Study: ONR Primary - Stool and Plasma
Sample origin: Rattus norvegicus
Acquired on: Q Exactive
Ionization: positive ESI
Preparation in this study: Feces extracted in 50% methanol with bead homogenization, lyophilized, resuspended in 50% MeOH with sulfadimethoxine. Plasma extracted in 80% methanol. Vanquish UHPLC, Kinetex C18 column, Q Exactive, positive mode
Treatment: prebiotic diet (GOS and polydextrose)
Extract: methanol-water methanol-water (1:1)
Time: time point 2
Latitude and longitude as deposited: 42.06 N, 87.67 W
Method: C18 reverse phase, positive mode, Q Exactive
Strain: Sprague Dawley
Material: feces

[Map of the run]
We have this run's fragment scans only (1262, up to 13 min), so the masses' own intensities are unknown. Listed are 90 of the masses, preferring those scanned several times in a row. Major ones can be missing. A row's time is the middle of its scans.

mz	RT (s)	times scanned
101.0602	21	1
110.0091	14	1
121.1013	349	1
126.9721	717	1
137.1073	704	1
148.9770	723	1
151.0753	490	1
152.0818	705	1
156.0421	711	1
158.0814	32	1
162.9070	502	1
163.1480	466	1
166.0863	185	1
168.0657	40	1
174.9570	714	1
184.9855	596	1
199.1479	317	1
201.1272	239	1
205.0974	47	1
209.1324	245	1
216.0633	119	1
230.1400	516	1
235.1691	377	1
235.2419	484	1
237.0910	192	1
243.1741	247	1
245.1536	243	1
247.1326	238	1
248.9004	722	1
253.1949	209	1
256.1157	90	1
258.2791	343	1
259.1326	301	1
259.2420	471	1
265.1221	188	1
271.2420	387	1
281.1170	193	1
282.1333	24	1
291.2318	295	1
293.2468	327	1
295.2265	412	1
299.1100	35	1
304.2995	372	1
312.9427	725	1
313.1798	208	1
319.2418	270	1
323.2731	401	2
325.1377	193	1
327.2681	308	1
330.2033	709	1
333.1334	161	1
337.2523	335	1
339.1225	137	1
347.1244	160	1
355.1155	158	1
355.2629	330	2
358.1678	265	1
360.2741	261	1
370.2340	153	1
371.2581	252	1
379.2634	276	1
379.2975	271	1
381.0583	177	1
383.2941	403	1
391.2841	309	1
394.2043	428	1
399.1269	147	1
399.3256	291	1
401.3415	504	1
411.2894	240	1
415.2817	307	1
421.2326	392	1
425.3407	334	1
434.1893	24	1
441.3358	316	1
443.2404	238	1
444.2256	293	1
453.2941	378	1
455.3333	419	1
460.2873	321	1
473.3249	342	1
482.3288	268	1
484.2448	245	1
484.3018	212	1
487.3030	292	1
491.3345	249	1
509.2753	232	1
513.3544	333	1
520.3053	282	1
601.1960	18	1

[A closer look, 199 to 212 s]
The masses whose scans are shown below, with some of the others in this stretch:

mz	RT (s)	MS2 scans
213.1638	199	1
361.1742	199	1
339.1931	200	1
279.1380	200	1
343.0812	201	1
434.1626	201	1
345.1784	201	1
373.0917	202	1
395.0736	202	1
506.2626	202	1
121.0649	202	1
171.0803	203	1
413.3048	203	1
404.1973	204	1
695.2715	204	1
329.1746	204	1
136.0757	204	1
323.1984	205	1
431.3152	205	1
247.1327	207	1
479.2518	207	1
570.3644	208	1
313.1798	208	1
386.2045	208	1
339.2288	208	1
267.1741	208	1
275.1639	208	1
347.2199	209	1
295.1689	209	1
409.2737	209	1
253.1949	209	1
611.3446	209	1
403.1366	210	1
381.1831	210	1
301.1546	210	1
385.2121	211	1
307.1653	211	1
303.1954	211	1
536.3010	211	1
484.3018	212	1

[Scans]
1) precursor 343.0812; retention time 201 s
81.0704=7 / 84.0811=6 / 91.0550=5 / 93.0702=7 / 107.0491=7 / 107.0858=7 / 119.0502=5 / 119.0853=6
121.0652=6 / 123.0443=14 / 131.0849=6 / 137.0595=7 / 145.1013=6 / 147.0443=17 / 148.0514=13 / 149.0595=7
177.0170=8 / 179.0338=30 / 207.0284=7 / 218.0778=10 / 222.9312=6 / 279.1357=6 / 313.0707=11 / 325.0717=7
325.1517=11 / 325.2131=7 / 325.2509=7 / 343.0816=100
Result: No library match. No confident formula. Losses from the precursor: H2O to 325.0717, CH2O to 313.0707. Small ions: 123.0443 C7H7O2+, 121.0652 C8H9O+, 119.0853 C9H11+, 107.0858 C8H11+, 107.0491 C7H7O+, 93.0702 C7H9+, 84.0811 C5H10N+, 81.0704 C6H9+.

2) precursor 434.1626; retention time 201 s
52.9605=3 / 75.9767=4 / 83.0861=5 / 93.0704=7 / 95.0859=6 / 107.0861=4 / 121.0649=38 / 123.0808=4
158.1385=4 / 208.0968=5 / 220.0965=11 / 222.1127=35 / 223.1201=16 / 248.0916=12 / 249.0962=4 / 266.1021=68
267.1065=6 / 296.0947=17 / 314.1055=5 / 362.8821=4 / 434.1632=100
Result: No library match. Formula candidates: C22H28NO6S+, score 0.49. Small ions: 123.0808 C8H11O+, 121.0649 C8H9O+, 107.0861 C8H11+, 95.0859 C7H11+, 93.0704 C7H9+, 83.0861 C6H11+.

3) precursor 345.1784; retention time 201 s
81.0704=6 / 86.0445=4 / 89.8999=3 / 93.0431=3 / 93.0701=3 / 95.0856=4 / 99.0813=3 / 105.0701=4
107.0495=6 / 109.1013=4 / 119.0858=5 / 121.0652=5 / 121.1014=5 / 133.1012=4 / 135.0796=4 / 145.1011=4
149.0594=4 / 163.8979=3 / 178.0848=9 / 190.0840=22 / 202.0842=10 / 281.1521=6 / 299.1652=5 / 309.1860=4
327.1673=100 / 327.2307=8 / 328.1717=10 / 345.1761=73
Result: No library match. Formula candidates: C17H26N2NaO4+, score 0.22. Small ions: 121.0652 C8H9O+, 107.0495 C7H7O+, 81.0704 C6H9+.

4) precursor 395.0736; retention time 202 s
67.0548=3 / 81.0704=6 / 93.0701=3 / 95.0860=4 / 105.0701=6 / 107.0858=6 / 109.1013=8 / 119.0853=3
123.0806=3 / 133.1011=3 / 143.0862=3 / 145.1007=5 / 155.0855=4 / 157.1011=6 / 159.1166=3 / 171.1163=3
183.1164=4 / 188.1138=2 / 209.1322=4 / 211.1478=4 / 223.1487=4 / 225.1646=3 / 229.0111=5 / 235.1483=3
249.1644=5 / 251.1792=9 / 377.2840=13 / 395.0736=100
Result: Best ion formula, uncertain: C19H16NaO8+.

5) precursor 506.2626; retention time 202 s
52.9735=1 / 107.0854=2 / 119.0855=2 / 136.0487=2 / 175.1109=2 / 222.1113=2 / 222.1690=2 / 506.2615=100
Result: [M+Na]+ of C27H37N3O5; best candidate, uncertain: CC(=O)NCCCCN(CCCNC(=O)CCc1ccc(O)cc1)C(=O)CCc1ccc(O)cc1. This ion alone may not settle the call. (p = 0.60).
Annotated peaks: 506.2615 = C27H37N3NaO5+ precursor; 222.1113 = C10H17NNaO3+; 175.1109 = C10H13N3+•; 136.0487 = C4H7N3NaO+; 119.0855 = C9H11+; 107.0854 = C8H11+

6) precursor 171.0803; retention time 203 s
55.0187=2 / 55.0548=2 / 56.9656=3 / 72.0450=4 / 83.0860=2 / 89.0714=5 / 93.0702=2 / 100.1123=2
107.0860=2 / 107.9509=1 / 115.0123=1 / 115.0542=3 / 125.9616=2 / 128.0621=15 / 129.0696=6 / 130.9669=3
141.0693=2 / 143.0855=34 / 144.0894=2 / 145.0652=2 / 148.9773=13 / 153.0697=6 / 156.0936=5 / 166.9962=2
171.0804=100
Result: The ion is C12H11O+. (p = 1.00).
Annotated peaks: 171.0804 = C12H11O+ precursor; 153.0697 = C12H9+ (H2O lost); 145.0652 = C10H9O+ (C2H2 lost); 143.0855 = C11H11+ (CO lost); 141.0693 = C11H9+ (CH2O lost); 129.0696 = C10H9+ (C2H2O lost); 128.0621 = C10H8+•; 115.0542 = C9H7+ (C3H4O lost); 55.0548 = C4H7+ (C8H4O lost); 55.0187 = C3H3O+ (C9H8 lost)

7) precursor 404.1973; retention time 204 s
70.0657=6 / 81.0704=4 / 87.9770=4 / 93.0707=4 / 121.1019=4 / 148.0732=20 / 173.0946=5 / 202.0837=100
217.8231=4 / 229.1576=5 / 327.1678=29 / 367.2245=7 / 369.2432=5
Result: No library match. Formula candidates: C19H31N3NaO3S+, score 0.12. Small ions: 70.0657 C4H8N+.

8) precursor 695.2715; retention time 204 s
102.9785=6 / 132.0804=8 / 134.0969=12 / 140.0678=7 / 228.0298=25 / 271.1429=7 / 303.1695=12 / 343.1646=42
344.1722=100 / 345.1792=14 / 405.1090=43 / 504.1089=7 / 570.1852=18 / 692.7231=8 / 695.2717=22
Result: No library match. No confident formula. Small ions: 134.0969 C9H12N+, 132.0804 C9H10N+.

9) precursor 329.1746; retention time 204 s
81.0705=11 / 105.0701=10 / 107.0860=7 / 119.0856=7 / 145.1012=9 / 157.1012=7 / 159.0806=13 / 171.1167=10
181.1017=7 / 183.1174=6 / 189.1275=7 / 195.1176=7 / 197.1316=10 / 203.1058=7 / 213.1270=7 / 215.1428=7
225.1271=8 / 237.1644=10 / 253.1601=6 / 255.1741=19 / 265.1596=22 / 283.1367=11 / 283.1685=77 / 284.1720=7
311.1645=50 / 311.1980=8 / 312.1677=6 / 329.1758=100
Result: Likely formula C20H24O4 ([M+H]+, ion C20H25O4+). (p = 0.78).
Annotated peaks: 329.1758 = C20H25O4+ precursor; 311.1645 = C20H23O3+ (H2O lost); 265.1596 = C19H21O+ (CH2O2 + H2O lost); 255.1741 = C18H23O+ (C2H2O3 lost); 253.1601 = C18H21O+ (C2H4O3 lost); 237.1644 = C18H21+ (C2H4O4 lost); 225.1271 = C16H17O+ (C4H8O3 lost); 215.1428 = C15H19O+ (C5H6O3 lost); 213.1270 = C15H17O+ (C5H8O3 lost); 195.1176 = C15H15+ (C5H10O4 lost); 189.1275 = C13H17O+ (C7H8O3 lost); 183.1174 = C14H15+ (C6H10O4 lost); 181.1017 = C14H13+ (C6H12O4 lost); 171.1167 = C13H15+ (C7H10O4 lost); 159.0806 = C11H11O+ (C9H14O3 lost); 157.1012 = C12H13+ (C8H12O4 lost); 145.1012 = C11H13+ (C9H12O4 lost); 119.0856 = C9H11+; 107.0860 = C8H11+; 105.0701 = C8H9+; 81.0705 = C6H9+

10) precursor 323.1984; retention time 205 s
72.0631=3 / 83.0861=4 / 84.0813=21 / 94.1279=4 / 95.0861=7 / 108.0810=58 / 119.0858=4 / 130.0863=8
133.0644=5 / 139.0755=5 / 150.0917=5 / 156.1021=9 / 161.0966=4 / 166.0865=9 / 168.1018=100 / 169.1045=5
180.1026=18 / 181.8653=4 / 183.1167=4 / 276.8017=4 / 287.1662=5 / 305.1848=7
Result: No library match. No confident formula. Small ions: 156.1021 C8H14NO2+, 130.0863 C6H12NO2+, 108.0810 C7H10N+, 95.0861 C7H11+, 84.0813 C5H10N+.

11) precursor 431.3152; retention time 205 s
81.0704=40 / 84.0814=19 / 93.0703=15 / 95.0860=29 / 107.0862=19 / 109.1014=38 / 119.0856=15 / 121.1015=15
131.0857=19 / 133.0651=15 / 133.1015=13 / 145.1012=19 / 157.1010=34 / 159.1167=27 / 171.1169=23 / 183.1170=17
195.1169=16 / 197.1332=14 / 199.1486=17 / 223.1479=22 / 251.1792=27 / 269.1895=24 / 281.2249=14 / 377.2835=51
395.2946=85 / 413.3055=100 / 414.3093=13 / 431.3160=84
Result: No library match. No confident formula. Losses from the precursor: H2O to 413.3055, 2 H2O to 395.2946, 3 H2O to 377.2835. Small ions: 171.1169 C13H15+, 159.1167 C12H15+, 157.1010 C12H13+, 145.1012 C11H13+, 133.1015 C10H13+, 131.0857 C10H11+, 121.1015 C9H13+, 119.0856 C9H11+, 109.1014 C8H13+, 107.0862 C8H11+, 95.0860 C7H11+, 93.0703 C7H9+, 84.0814 C5H10N+, 81.0704 C6H9+.

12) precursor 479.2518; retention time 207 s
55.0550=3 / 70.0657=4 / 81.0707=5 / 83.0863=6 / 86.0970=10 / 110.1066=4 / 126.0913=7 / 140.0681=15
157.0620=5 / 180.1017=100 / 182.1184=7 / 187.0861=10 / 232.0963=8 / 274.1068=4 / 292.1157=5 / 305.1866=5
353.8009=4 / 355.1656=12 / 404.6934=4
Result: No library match. No confident formula. Small ions: 126.0913 C7H12NO+, 86.0970 C5H12N+, 83.0863 C6H11+.

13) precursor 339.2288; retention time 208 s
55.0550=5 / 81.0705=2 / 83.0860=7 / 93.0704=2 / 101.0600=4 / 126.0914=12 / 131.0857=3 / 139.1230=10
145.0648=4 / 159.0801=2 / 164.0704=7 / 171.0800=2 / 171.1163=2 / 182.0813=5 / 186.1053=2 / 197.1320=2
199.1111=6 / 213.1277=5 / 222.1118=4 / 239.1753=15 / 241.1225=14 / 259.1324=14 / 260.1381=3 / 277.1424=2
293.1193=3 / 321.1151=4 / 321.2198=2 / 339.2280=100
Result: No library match. Formula candidates: C18H31N2O4+, score 0.48. Losses from the precursor: H2O to 321.2198. Small ions: 139.1230 C8H15N2+, 131.0857 C10H11+, 126.0914 C7H12NO+, 101.0600 C5H9O2+, 93.0704 C7H9+, 83.0860 C6H11+, 81.0705 C6H9+.

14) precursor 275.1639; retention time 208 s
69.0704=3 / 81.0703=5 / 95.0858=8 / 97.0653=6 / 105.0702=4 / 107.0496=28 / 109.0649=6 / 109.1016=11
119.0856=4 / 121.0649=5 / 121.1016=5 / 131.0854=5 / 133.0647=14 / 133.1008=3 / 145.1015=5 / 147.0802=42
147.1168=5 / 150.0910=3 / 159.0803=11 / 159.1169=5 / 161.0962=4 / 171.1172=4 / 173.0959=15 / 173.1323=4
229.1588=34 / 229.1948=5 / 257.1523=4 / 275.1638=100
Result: [M+H]+ of C17H22O3; a weak lead is Podocarpic acid, CC1(C(=O)O)CCCC2(C)c3cc(O)ccc3CCC12 or something close to it. (p = 0.51).
Chance of each structure for C17H22O3 [M+H]+: Podocarpic acid, CC1(C(=O)O)CCCC2(C)c3cc(O)ccc3CCC12 33%; 13-Hydroxy-8,11,13-podocarpatrien-18-oic acid, CC1(C(=O)O)CCCC2(C)c3ccc(O)cc3CCC12 16%; something else 51%
Annotated peaks: 275.1638 = C17H23O3+ precursor; 229.1588 = C16H21O+ (CH2O2 lost); 173.1323 = C13H17+ (C4H6O3 lost); 173.0959 = C12H13O+ (C5H10O2 lost); 171.1172 = C13H15+ (C4H8O3 lost); 161.0962 = C11H13O+ (C6H10O2 lost); 159.1169 = C12H15+ (C5H8O3 lost); 159.0803 = C11H11O+ (C6H12O2 lost); 147.1168 = C11H15+ (C6H8O3 lost); 147.0802 = C10H11O+ (C7H12O2 lost); 145.1015 = C11H13+ (C6H10O3 lost); 133.1008 = C10H13+ (C7H10O3 lost); 133.0647 = C9H9O+ (C8H14O2 lost); 131.0854 = C10H11+ (C7H12O3 lost); 121.1016 = C9H13+ (C8H10O3 lost); 121.0649 = C8H9O+ (C9H14O2 lost); 119.0856 = C9H11+ (C8H12O3 lost); 109.1016 = C8H13+ (C9H10O3 lost); 109.0649 = C7H9O+ (C10H14O2 lost); 107.0496 = C7H7O+ (C10H16O2 lost); 105.0702 = C8H9+ (C9H14O3 lost); 97.0653 = C6H9O+ (C11H14O2 lost); 95.0858 = C7H11+ (C10H12O3 lost); 81.0703 = C6H9+ (C11H14O3 lost); 69.0704 = C5H9+

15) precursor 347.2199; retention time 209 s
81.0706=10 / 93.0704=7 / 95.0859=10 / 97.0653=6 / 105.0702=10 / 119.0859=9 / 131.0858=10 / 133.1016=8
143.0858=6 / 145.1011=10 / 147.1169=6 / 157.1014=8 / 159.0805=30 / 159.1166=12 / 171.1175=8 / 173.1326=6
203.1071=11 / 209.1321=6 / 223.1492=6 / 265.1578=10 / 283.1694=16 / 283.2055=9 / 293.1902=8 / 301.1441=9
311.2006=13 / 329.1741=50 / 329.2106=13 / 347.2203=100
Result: Best ion formula, uncertain: C21H31O4+. This scan alone may not settle the call. (p = 0.86).
Chance of each structure for C21H32O5 [M+H-H2O]+: Tetrahydrocortisone, CC12CCC(O)CC1CCC1C2C(=O)CC2(C)C1CCC2(O)C(=O)CO 13%; something else 87%
Annotated peaks: 347.2203 = C21H31O4+ precursor; 329.2106 = C21H29O3+ (H2O lost); 311.2006 = C21H27O2+ (2 H2O lost); 293.1902 = C21H25O+ (3 H2O lost); 283.2055 = C20H27O+ (CH2O2 + H2O lost); 283.1694 = C19H23O2+; 203.1071 = C13H15O2+ (C8H16O2 lost); 173.1326 = C13H17+ (C8H14O4 lost); 171.1175 = C13H15+ (C8H16O4 lost); 159.1166 = C12H15+ (C9H16O4 lost); 159.0805 = C11H11O+ (C10H20O3 lost); 157.1014 = C12H13+ (C9H18O4 lost); 147.1169 = C11H15+; 145.1011 = C11H13+; 143.0858 = C11H11+; 133.1016 = C10H13+; 131.0858 = C10H11+; 119.0859 = C9H11+; 105.0702 = C8H9+; 97.0653 = C6H9O+; 95.0859 = C7H11+; 93.0704 = C7H9+; 81.0706 = C6H9+

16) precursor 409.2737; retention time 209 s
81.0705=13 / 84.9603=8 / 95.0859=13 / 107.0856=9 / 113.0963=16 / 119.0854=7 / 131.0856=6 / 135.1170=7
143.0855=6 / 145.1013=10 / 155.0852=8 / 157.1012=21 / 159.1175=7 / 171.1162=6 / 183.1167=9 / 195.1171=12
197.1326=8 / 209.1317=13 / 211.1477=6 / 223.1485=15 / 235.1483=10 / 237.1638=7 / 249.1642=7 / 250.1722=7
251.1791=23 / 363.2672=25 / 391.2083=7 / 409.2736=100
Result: The ion is C27H37O3+. (p = 0.98).
Annotated peaks: 409.2736 = C27H37O3+ precursor; 251.1791 = C19H23+ (C8H14O3 lost); 250.1722 = C19H22+•; 249.1642 = C19H21+ (C8H16O3 lost); 237.1638 = C18H21+ (C9H16O3 lost); 235.1483 = C18H19+ (C9H18O3 lost); 223.1485 = C17H19+ (C10H18O3 lost); 211.1477 = C16H19+ (C11H18O3 lost); 197.1326 = C15H17+; 195.1171 = C15H15+; 183.1167 = C14H15+; 171.1162 = C13H15+; 159.1175 = C12H15+; 157.1012 = C12H13+; 155.0852 = C12H11+; 145.1013 = C11H13+; 143.0855 = C11H11+; 135.1170 = C10H15+; 131.0856 = C10H11+; 119.0854 = C9H11+; 113.0963 = C7H13O+; 107.0856 = C8H11+; 95.0859 = C7H11+; 81.0705 = C6H9+

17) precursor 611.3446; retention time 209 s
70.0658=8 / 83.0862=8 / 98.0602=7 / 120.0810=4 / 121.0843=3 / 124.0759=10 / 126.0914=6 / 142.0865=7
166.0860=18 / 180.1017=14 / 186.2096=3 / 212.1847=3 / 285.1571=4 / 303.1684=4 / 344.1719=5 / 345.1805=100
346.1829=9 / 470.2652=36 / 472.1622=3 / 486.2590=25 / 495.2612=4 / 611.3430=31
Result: Likely formula C33H46N4O7 ([M+H]+, ion C33H47N4O7+). (p = 0.87).
Chance of each structure for C33H46N4O7 [M+H]+: CCC1C(C=C2NC(Cc3[nH]c(CC4NC(=O)C(C(C)O)=C4C)c(C)c3CCC(=O)O)=C(CCC(=O)O)C2C)NC(=O)C1C 9%; CCC1C(CC2=NC(Cc3[nH]c(CC4NC(=O)C(CCO)=C4C)c(C)c3CCC(=O)O)C(CCC(=O)O)=C2C)NC(=O)C1C (in silico) 7%; CCC1=C(C)C(Cc2[nH]c(Cc3[nH]c(CC4NC(=O)C(C)C4CCO)c(C)c3CCC(=O)O)c(CCC(=O)O)c2C)NC1=O (in silico) 4%; something else 80%
Annotated peaks: 611.3430 = C33H47N4O7+ precursor; 486.2590 = C26H36N3O6+ (C7H11NO lost); 470.2652 = C26H36N3O5+ (C7H11NO2 lost); 345.1805 = C19H25N2O4+; 344.1719 = C16H26NO7+; 285.1571 = C12H21N4O4+; 180.1017 = C10H14NO2+; 166.0860 = C9H12NO2+; 142.0865 = C7H12NO2+; 126.0914 = C7H12NO+; 124.0759 = C7H10NO+; 120.0810 = C8H10N+; 98.0602 = C5H8NO+; 83.0862 = C6H11+; 70.0658 = C4H8N+

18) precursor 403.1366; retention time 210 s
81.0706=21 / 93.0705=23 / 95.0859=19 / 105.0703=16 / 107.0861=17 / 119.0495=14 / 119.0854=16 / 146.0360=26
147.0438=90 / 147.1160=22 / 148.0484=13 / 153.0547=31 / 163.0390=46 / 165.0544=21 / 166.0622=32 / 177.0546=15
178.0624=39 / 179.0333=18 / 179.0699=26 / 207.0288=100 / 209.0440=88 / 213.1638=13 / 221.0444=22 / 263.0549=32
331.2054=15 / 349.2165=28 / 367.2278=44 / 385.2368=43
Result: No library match. Formula candidates: C19H24NaO8+, score 0.18. Small ions: 153.0547 C8H9O3+, 119.0854 C9H11+, 107.0861 C8H11+, 105.0703 C8H9+, 95.0859 C7H11+, 93.0705 C7H9+, 81.0706 C6H9+.

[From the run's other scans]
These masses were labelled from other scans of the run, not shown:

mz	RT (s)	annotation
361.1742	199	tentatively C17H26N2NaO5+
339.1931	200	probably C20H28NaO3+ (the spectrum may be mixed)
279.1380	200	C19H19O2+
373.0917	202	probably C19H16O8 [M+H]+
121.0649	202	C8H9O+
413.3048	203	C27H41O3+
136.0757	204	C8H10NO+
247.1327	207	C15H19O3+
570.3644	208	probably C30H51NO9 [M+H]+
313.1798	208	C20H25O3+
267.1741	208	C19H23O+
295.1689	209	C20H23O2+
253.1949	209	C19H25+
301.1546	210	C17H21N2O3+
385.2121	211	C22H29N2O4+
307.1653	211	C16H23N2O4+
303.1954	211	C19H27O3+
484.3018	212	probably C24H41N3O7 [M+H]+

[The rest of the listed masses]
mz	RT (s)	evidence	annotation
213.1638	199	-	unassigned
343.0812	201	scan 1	unassigned
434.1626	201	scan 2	unassigned
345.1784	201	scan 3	unassigned
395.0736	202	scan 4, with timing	probably [M+Na]+ of the molecule that gives 373.0917 (C19H16O8)
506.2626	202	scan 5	tentatively CC(=O)NCCCCN(CCCNC(=O)CCc1ccc(O)cc1)C(=O)CCc1ccc(O)cc1, C27H37N3O5 [M+Na]+
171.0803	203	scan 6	C12H11O+
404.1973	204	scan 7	unassigned
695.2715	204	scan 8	unassigned
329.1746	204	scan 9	probably C20H24O4 [M+H]+
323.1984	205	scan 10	unassigned
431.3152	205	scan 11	unassigned
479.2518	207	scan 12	unassigned
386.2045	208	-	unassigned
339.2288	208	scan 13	unassigned
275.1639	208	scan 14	tentatively Podocarpic acid or an isomer, C17H22O3 [M+H]+
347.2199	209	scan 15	tentatively C21H31O4+
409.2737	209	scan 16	C27H37O3+
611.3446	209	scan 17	probably C33H46N4O7 [M+H]+
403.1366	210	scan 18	unassigned
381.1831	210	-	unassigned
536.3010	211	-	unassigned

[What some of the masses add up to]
- At 202 s, 2 masses probably come from one molecule, C19H16O8: 373.0917 [M+H]+ and 395.0736 [M+Na]+.